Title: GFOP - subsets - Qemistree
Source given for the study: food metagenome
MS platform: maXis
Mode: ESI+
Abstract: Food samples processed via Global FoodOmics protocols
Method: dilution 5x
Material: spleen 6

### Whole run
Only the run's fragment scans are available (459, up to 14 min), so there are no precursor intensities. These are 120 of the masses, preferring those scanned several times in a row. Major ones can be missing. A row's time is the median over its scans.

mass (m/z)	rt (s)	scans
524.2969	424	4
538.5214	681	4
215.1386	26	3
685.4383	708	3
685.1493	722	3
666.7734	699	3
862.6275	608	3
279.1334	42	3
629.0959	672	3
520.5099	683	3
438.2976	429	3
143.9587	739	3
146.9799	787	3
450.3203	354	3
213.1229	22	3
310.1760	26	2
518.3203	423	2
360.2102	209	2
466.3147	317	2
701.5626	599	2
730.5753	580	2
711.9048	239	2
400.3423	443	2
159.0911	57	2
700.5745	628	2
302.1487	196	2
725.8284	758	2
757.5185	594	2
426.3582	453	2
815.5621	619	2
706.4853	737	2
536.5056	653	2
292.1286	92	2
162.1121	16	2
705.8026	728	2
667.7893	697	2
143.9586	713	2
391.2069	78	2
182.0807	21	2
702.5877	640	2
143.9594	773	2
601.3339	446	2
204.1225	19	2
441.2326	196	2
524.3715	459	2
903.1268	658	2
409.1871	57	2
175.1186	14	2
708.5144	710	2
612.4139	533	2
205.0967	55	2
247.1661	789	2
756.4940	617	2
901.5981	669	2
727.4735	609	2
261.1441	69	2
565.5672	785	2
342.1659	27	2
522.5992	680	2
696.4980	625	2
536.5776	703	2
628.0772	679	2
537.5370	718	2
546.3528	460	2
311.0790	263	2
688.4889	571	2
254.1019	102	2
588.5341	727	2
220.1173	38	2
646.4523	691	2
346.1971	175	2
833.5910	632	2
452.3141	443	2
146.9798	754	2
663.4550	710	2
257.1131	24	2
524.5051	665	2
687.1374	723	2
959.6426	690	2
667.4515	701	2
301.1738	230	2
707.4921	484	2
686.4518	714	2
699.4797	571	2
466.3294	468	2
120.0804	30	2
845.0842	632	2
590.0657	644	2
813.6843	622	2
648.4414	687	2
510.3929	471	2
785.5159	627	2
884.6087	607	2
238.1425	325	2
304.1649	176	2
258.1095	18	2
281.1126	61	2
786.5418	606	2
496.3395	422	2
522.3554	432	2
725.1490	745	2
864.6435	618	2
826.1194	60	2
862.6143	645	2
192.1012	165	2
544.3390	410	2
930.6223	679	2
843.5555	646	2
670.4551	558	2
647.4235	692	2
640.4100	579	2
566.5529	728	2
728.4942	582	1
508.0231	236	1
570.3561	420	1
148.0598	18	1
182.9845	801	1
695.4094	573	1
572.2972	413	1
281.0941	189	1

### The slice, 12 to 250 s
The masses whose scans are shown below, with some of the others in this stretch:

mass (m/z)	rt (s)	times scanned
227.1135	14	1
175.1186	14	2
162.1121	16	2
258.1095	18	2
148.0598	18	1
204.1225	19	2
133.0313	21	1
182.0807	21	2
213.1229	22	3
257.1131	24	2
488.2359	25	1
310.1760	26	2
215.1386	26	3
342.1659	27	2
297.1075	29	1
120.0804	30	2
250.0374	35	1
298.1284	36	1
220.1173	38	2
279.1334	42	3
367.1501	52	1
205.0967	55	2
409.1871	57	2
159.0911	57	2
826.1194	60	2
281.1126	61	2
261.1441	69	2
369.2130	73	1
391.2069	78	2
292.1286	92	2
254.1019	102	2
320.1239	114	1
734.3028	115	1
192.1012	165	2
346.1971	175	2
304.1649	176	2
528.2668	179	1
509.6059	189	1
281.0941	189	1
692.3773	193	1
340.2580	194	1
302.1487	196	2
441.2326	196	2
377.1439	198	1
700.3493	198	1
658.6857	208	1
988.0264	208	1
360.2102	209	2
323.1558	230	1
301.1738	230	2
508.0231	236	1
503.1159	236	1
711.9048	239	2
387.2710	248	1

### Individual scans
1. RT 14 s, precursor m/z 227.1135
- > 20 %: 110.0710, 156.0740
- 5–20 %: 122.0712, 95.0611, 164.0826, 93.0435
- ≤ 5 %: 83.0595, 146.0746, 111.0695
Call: Carnosine, C9H14N4O3, [M+H]+, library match (level 2). SMILES NCCC(O)=NC(Cc1cnc[nH]1)C(=O)O A positional isomer or stereoisomer could give the same spectrum. Belongs to Organic acids and derivatives > Peptidomimetics.
Peak assignments: m/z 164.0826 C8H10N3O+ (loss of CH5NO2) | m/z 122.0712 C6H8N3+ | m/z 110.0710 C5H8N3+ histidine immonium | m/z 95.0611 C5H7N2+ | m/z 93.0435 C5H5N2+ | m/z 83.0595 C4H7N2+ (piece *Cc1cnc[nH]1)

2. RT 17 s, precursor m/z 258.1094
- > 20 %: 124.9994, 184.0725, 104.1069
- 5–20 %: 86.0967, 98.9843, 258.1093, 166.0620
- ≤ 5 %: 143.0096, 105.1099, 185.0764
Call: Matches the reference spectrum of Glycero-3-phosphocholine. Formula C8H20NO6P, ion [M+H]+, structure C[N+](C)(C)CCOP(=O)([O-])OCC(O)CO. Class: Lipids and lipid-like molecules / Glycerophospholipids.
Peak assignments: m/z 258.1093 C8H21NO6P+ (precursor) | m/z 184.0725 C5H15NO4P+ phosphocholine head group | m/z 166.0620 C5H13NO3P+ (piece *P(=O)([O-])OCC[N+](C)(C)C) | m/z 124.9994 C2H6O4P+ | m/z 104.1069 C5H14NO+ choline | m/z 98.9843 H4O4P+ | m/z 86.0967 C5H12N+

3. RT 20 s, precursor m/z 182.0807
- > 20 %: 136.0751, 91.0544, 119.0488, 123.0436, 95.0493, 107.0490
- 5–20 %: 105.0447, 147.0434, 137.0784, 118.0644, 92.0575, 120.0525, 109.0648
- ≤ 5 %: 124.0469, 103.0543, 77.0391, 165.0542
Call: Tyrosine, C9H11NO3, [M+H]+, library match (level 2). SMILES NC(Cc1ccc(O)cc1)C(=O)O. Class: Organic acids and derivatives > Carboxylic acids and derivatives.
Peak assignments: m/z 165.0542 C9H9O3+ (loss of NH3) | m/z 147.0434 C9H7O2+ (loss of H2O + NH3) | m/z 136.0751 C8H10NO+ tyrosine immonium | m/z 123.0436 C7H7O2+ (loss of C2H5NO) | m/z 119.0488 C8H7O+ (loss of CH5NO2) | m/z 118.0644 C8H8N+ (loss of CH2O2 + H2O) | m/z 109.0648 C7H9O+ (piece *Cc1ccc(O)cc1) | m/z 107.0490 C7H7O+ hydroxybenzyl | m/z 103.0543 C8H7+ (loss of CH5NO3) | m/z 95.0493 C6H7O+ (piece *c1ccc(O)cc1) | m/z 91.0544 C7H7+ benzyl/tropylium | m/z 77.0391 C6H5+ phenyl

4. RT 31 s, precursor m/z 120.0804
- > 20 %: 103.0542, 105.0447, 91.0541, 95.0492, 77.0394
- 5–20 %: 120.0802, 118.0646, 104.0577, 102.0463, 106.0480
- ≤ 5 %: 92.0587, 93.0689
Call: Ion formula C8H10N+; adduct and structure open. Estimated probability 1.00.
Peak assignments: m/z 120.0802 C8H10N+ (precursor) | m/z 103.0542 C8H7+ (loss of NH3) | m/z 91.0541 C7H7+ (loss of CH3N) | m/z 77.0394 C6H5+ (loss of C2H5N)

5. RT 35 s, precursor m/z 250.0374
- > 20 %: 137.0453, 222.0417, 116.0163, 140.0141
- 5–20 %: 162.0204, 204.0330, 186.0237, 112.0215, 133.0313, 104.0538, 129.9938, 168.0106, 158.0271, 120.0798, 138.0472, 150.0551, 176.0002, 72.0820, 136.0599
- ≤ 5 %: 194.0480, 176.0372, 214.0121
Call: Neutral losses: CO to 222.0417, CH2O2 to 204.0330. Formula candidates: C8H12NO6S+ 0.89. If right, neutral C8H11NO6S, [M+H]+. Assuming C8H12NO6S+: fragments: 222.0417 C7H12NO5S+, 204.0330 C7H10NO4S+, 194.0480 C6H12NO4S+, 176.0372 C6H10NO3S+, 176.0002 C5H6NO4S+, 168.0106 C7H6NO2S+, 162.0204 C5H8NO3S+, 158.0271 C6H8NO2S+, 150.0551 C8H8NO2+, 137.0453 C4H9O5+, 136.0599 C4H10NO4+, 133.0313 C5H9O2S+, 120.0798 C8H10N+, 116.0163 C4H6NOS+, 112.0215 C5H6NS+, 104.0538 C4H10NS+, 72.0820 C4H10N+. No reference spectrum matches.

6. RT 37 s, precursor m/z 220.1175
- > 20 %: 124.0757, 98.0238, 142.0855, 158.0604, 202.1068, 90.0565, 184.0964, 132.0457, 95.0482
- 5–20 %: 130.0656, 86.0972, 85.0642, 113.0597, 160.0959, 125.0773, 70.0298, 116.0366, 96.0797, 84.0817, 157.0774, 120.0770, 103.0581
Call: Tentative: pantothenic acid (C9H17NO5, [M+H]+), CC(C)(CO)C(O)C(=O)NCCC(=O)O, or a close isomer. Class: Organic oxygen compounds > Organooxygen compounds.
Peak assignments: m/z 202.1068 C9H16NO4+ (loss of H2O) | m/z 184.0964 C9H14NO3+ (loss of 2 H2O) | m/z 160.0959 C7H14NO3+ (loss of C2H4O2) | m/z 142.0855 C7H12NO2+ (loss of C2H6O3) | m/z 124.0757 C7H10NO+ | m/z 113.0597 C6H9O2+ | m/z 98.0238 C4H4NO2+ | m/z 96.0797 C6H10N+ | m/z 95.0482 C6H7O+ | m/z 86.0972 C5H12N+ | m/z 85.0642 C5H9O+ | m/z 70.0298 C3H4NO+

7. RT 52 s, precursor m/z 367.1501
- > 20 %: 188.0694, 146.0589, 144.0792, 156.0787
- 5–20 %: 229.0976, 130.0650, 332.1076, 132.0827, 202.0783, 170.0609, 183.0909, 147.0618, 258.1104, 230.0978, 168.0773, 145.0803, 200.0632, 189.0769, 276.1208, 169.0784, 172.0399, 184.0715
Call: C17H22N2O7, [M+H]+: 1-beta-D-Glucopyranosyl-L-tryptophan or an isomer (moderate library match). NC(Cc1cn(C2OC(CO)C(O)C(O)C2O)c2ccccc12)C(=O)O. Class: Nucleosides, nucleotides, and analogues > Nucleoside and nucleotide analogues.
Peak assignments: m/z 276.1208 C15H18NO4+ (loss of C2H5NO3) | m/z 258.1104 C15H16NO3+ | m/z 229.0976 C13H13N2O2+ | m/z 188.0694 C11H10NO2+ | m/z 183.0909 C12H11N2+ | m/z 170.0609 C11H8NO+ | m/z 146.0589 C9H8NO+ | m/z 144.0792 C10H10N+ | m/z 130.0650 C9H8N+

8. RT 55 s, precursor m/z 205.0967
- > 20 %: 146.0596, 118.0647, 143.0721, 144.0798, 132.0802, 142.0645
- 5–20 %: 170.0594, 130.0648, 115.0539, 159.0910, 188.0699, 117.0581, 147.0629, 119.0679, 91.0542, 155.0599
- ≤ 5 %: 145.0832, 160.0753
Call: Neutral formula C11H12N2O2 ([M+H]+); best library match Tryptophan, SMILES NC(Cc1c[nH]c2ccccc12)C(=O)O. A positional isomer or stereoisomer could give the same spectrum. Belongs to Indoles and derivatives.
Peak assignments: m/z 188.0699 C11H10NO2+ (loss of NH3) | m/z 170.0594 C11H8NO+ (loss of H2O + NH3) | m/z 159.0910 C10H11N2+ tryptophan immonium | m/z 146.0596 C9H8NO+ (loss of C2H5NO) | m/z 144.0798 C10H10N+ (loss of CH3NO2) | m/z 142.0645 C10H8N+ (loss of CH5NO2) | m/z 132.0802 C9H10N+ (piece *Cc1c[nH]c2ccccc12) | m/z 130.0648 C9H8N+ indolylmethyl (quinolinium) | m/z 118.0647 C8H8N+ (piece *c1c[nH]c2ccccc12) | m/z 115.0539 C9H7+ (loss of C2H6N2O2) | m/z 91.0542 C7H7+

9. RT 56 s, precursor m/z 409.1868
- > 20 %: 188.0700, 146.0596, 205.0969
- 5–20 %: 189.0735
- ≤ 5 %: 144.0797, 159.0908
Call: Comes out with scan 8, and together they fit one molecule, C11H12N2O2, as [M+H]+ there and [2M+H]+ here. The ion is then C22H25N4O4+.
Peak assignments: m/z 205.0969 C11H13N2O2+ | m/z 188.0700 C11H10NO2+ | m/z 159.0908 C10H11N2+ | m/z 146.0596 C9H8NO+ | m/z 144.0797 C10H10N+

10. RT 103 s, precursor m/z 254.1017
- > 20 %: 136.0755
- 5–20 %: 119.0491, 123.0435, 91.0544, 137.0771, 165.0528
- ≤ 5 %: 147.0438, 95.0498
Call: [M+H]+ of C12H15NO5; best candidate, uncertain: N-Lactoyl-tyrosine (N-Lac-Tyr), CC(O)C(=O)NC(Cc1ccc(O)cc1)C(=O)O. Estimated probability 0.67. Likely class: Carboxylic acids and derivatives.
Candidates for C12H15NO5 [M+H]+, with the chance of each: N-Lactoyl-tyrosine (N-Lac-Tyr), CC(O)C(=O)NC(Cc1ccc(O)cc1)C(=O)O 0.67 | none of these 0.33
Peak assignments: m/z 165.0528 C9H9O3+ (loss of C3H7NO2) | m/z 147.0438 C9H7O2+ | m/z 136.0755 C8H10NO+ | m/z 123.0435 C7H7O2+ | m/z 119.0491 C8H7O+ | m/z 91.0544 C7H7+

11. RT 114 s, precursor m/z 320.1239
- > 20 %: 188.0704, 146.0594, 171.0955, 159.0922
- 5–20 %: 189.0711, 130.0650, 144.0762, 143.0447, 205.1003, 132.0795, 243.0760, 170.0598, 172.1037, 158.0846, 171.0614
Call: [M+H]+ of C15H17N3O5; a weak lead is aspartyltryptophan, NC(CC(=O)O)C(=O)NC(Cc1c[nH]c2ccccc12)C(=O)O or something close to it. Estimated probability 0.51. Likely class: Carboxylic acids and derivatives.
Candidates for C15H17N3O5 [M+H]+, with the chance of each: aspartyltryptophan, NC(CC(=O)O)C(=O)NC(Cc1c[nH]c2ccccc12)C(=O)O 0.18 | none of these 0.82
Peak assignments: m/z 243.0760 C13H11N2O3+ (loss of C2H7NO2) | m/z 188.0704 C11H10NO2+ | m/z 170.0598 C11H8NO+ | m/z 159.0922 C10H11N2+ | m/z 146.0594 C9H8NO+ | m/z 144.0762 C5H10N3O2+ | m/z 143.0447 C5H7N2O3+ | m/z 132.0795 C9H10N+ | m/z 130.0650 C9H8N+

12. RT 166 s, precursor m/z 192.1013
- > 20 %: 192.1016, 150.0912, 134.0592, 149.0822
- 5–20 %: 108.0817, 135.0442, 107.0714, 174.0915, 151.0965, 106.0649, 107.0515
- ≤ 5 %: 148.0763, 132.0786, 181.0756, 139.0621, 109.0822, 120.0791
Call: Ion formula C11H14NO2+; adduct and structure open. Estimated probability 1.00. Likely class: Pyridines and derivatives.
Peak assignments: m/z 192.1016 C11H14NO2+ (precursor) | m/z 174.0915 C11H12NO+ (loss of H2O) | m/z 150.0912 C9H12NO+ (loss of C2H2O) | m/z 148.0763 C9H10NO+ (loss of C2H4O) | m/z 135.0442 C8H7O2+ (loss of C3H7N) | m/z 134.0592 C8H8NO+ (loss of C3H6O) | m/z 120.0791 C8H10N+ (loss of C3H4O2) | m/z 108.0817 C7H10N+ (loss of C4H4O2) | m/z 106.0649 C7H8N+ (loss of C4H6O2)

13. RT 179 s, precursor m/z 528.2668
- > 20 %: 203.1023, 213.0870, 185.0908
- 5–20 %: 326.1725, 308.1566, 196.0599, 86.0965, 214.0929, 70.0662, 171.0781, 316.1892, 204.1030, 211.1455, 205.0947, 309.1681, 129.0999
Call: Fragments with one fitting formula: 86.0965 C5H12N+, 70.0662 C4H8N+. No confident formula. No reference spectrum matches.

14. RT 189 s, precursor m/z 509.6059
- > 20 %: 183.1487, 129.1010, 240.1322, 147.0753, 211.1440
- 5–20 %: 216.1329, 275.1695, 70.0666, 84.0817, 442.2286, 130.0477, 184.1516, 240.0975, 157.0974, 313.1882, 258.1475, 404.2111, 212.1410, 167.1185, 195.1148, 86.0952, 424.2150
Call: Fragments with one fitting formula: 167.1185 C9H15N2O+, 147.0753 C5H11N2O3+, 86.0952 C5H12N+, 84.0817 C5H10N+. No confident formula. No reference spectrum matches.

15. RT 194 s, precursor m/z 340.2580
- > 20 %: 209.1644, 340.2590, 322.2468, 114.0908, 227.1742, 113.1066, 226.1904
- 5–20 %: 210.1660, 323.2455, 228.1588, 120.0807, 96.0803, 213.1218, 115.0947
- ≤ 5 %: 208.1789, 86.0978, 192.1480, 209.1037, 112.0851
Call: Likely O=C1CCCCCNC(=O)CCCCCNC(=O)CCCCCN1 (C18H33N3O3, [M+H]+). Estimated probability 0.73. Likely class: Lactams.
Candidates for C18H33N3O3 [M+H]+, with the chance of each: O=C1CCCCCNC(=O)CCCCCNC(=O)CCCCCN1 0.73 | none of these 0.27
Peak assignments: m/z 340.2590 C18H34N3O3+ (precursor) | m/z 322.2468 C18H32N3O2+ (loss of H2O) | m/z 228.1588 C12H22NO3+ | m/z 227.1742 C12H23N2O2+ | m/z 226.1904 C12H24N3O+ | m/z 213.1218 C10H17N2O3+ | m/z 209.1644 C12H21N2O+ | m/z 120.0807 C8H10N+ | m/z 114.0908 C6H12NO+ | m/z 113.1066 C6H13N2+ | m/z 96.0803 C6H10N+

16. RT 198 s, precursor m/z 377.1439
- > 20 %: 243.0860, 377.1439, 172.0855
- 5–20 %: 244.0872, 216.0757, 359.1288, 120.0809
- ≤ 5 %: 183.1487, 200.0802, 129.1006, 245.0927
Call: Tentative: Riboflavin (C17H20N4O6, [M+H]+), Cc1cc2nc3c(=O)[nH]c(=O)nc-3n(CC(O)C(O)C(O)CO)c2cc1C, or a close isomer. Compound class: Pteridines and derivatives.
Peak assignments: m/z 377.1439 C17H21N4O6+ (precursor) | m/z 216.0757 C11H10N3O2+ | m/z 200.0802 C11H10N3O+ | m/z 172.0855 C10H10N3+

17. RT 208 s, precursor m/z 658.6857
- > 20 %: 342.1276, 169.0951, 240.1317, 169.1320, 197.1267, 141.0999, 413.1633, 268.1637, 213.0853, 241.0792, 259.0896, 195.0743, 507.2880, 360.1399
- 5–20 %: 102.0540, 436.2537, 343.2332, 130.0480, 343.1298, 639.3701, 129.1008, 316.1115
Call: Fragments with one fitting formula: 102.0540 C4H8NO2+. No confident formula. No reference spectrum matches.

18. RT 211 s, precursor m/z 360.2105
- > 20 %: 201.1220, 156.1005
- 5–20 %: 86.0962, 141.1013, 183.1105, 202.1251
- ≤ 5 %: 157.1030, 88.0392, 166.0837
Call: Likely formula C16H29N3O6 ([M+H]+, ion C16H30N3O6+). Estimated probability 0.98. Likely class: Polypeptides.
Candidates for C16H29N3O6 [M+H]+, with the chance of each: Asp-Ile-Ile, CCC(C)C(NC(=O)C(NC(=O)C(N)CC(=O)O)C(C)CC)C(=O)O 0.11 | Asp-Leu-Ile, CCC(C)C(NC(=O)C(CC(C)C)NC(=O)C(N)CC(=O)O)C(=O)O 0.08 | Asp-Leu-Leu, CC(C)CC(NC(=O)C(CC(C)C)NC(=O)C(N)CC(=O)O)C(=O)O 0.07 | Asp-Ile-Leu, CCC(C)C(NC(=O)C(N)CC(=O)O)C(=O)NC(CC(C)C)C(=O)O 0.07 | none of these 0.67
Peak assignments: m/z 201.1220 C9H17N2O3+ | m/z 156.1005 C8H14NO2+ | m/z 141.1013 C7H13N2O+ | m/z 86.0962 C5H12N+

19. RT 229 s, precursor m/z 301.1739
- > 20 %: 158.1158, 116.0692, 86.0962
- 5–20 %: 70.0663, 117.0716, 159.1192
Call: Likely formula C14H24N2O5 ([M+H]+, ion C14H25N2O5+). Estimated probability 1.00. Likely class: Carboxylic acids and derivatives.
Candidates for C14H24N2O5 [M+H]+, with the chance of each: CCC(C)C(NC(=O)C(C)O)C(=O)N1CCCC1C(=O)O (in silico) 0.14 | none of these 0.86
Peak assignments: m/z 158.1158 C8H16NO2+ | m/z 116.0692 C5H10NO2+ | m/z 86.0962 C5H12N+ | m/z 70.0663 C4H8N+

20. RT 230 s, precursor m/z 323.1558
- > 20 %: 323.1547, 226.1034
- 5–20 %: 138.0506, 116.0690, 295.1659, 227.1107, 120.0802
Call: Elutes with scan 19, and together they fit one molecule, C14H24N2O5, as [M+H]+ there and [M+Na]+ here. That would make the ion C14H24N2NaO5+.
Peak assignments: m/z 323.1547 C14H24N2NaO5+ (precursor) | m/z 226.1034 C9H17NNaO4+ (loss of C5H7NO) | m/z 120.0802 C8H10N+ | m/z 116.0690 C5H10NO2+

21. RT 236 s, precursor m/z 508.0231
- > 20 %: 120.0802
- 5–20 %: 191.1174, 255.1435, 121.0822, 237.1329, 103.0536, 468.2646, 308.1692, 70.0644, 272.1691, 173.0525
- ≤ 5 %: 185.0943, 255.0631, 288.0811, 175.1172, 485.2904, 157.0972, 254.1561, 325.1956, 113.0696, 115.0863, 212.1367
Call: Tentative composition C21H24Br2N3O2+. Estimated probability 0.52.
Peak assignments: m/z 191.1174 C11H15N2O+ | m/z 157.0972 C7H13N2O2+ | m/z 120.0802 C8H10N+ | m/z 103.0536 C8H7+ | m/z 70.0644 C4H8N+

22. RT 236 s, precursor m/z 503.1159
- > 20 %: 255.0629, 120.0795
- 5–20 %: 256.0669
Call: No confident formula. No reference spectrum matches.

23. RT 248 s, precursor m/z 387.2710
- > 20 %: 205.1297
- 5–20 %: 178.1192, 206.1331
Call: Ion formula C20H36N4NaO2+; adduct and structure open. Estimated probability 0.98.
Peak assignments: m/z 205.1297 C10H18N2NaO+ | m/z 178.1192 C9H17NNaO+

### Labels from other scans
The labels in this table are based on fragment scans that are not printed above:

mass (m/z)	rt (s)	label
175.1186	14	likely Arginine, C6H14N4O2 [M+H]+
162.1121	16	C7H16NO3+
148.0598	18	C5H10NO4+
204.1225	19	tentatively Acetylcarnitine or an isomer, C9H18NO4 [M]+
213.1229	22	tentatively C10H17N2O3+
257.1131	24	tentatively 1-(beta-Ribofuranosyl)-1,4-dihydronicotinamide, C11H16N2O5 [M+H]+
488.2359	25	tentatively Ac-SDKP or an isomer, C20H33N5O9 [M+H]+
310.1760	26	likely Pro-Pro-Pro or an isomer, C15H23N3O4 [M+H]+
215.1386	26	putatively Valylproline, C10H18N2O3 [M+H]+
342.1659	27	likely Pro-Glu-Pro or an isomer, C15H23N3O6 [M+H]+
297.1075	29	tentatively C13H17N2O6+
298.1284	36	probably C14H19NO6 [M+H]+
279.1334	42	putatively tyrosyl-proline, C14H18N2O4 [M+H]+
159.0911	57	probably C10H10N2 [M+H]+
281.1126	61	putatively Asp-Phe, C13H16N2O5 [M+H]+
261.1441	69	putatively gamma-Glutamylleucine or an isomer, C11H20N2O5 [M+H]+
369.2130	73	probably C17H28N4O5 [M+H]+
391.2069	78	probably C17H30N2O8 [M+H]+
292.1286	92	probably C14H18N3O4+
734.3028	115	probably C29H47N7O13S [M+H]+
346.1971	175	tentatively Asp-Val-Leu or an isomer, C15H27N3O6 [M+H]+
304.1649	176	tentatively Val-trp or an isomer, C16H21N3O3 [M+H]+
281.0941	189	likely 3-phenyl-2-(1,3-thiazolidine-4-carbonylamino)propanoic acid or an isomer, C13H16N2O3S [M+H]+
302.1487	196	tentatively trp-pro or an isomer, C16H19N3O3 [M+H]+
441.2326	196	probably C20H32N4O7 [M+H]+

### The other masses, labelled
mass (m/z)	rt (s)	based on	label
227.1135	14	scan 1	putatively Carnosine, C9H14N4O3 [M+H]+
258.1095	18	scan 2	putatively Glycero-3-phosphocholine, C8H20NO6P [M+H]+
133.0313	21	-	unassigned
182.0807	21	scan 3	putatively Tyrosine, C9H11NO3 [M+H]+
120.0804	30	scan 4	C8H10N+
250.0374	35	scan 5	unassigned
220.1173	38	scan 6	tentatively pantothenic acid or an isomer, C9H17NO5 [M+H]+
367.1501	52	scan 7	tentatively 1-beta-D-Glucopyranosyl-L-tryptophan or an isomer, C17H22N2O7 [M+H]+
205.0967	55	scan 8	putatively Tryptophan, C11H12N2O2 [M+H]+
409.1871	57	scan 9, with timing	probably [2M+H]+ of the molecule that gives 205.0967 (putatively Tryptophan)
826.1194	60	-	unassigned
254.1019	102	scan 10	tentatively N-Lactoyl-tyrosine (N-Lac-Tyr), C12H15NO5 [M+H]+
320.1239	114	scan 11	tentatively aspartyltryptophan or an isomer, C15H17N3O5 [M+H]+
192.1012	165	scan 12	C11H14NO2+
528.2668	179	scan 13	unassigned
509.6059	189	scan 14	unassigned
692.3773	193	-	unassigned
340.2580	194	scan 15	likely O=C1CCCCCNC(=O)CCCCCNC(=O)CCCCCN1, C18H33N3O3 [M+H]+, usually a lab contaminant
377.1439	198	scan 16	tentatively Riboflavin or an isomer, C17H20N4O6 [M+H]+
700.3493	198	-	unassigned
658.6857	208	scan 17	unassigned
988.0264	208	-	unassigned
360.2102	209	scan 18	probably C16H29N3O6 [M+H]+
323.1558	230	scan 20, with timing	probably [M+Na]+ of the molecule that gives 301.1738 (C14H24N2O5)
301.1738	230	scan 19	probably C14H24N2O5 [M+H]+
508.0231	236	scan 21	tentatively C21H24Br2N3O2+
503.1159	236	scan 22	unassigned
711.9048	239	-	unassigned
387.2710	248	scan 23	C20H36N4NaO2+

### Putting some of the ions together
- At 55 s, 2 masses probably come from one molecule, putatively Tryptophan (C11H12N2O2): 205.0967 [M+H]+ and 409.1871 [2M+H]+.
- At 230 s, 2 masses probably come from one molecule, C14H24N2O5: 301.1738 [M+H]+ and 323.1558 [M+Na]+.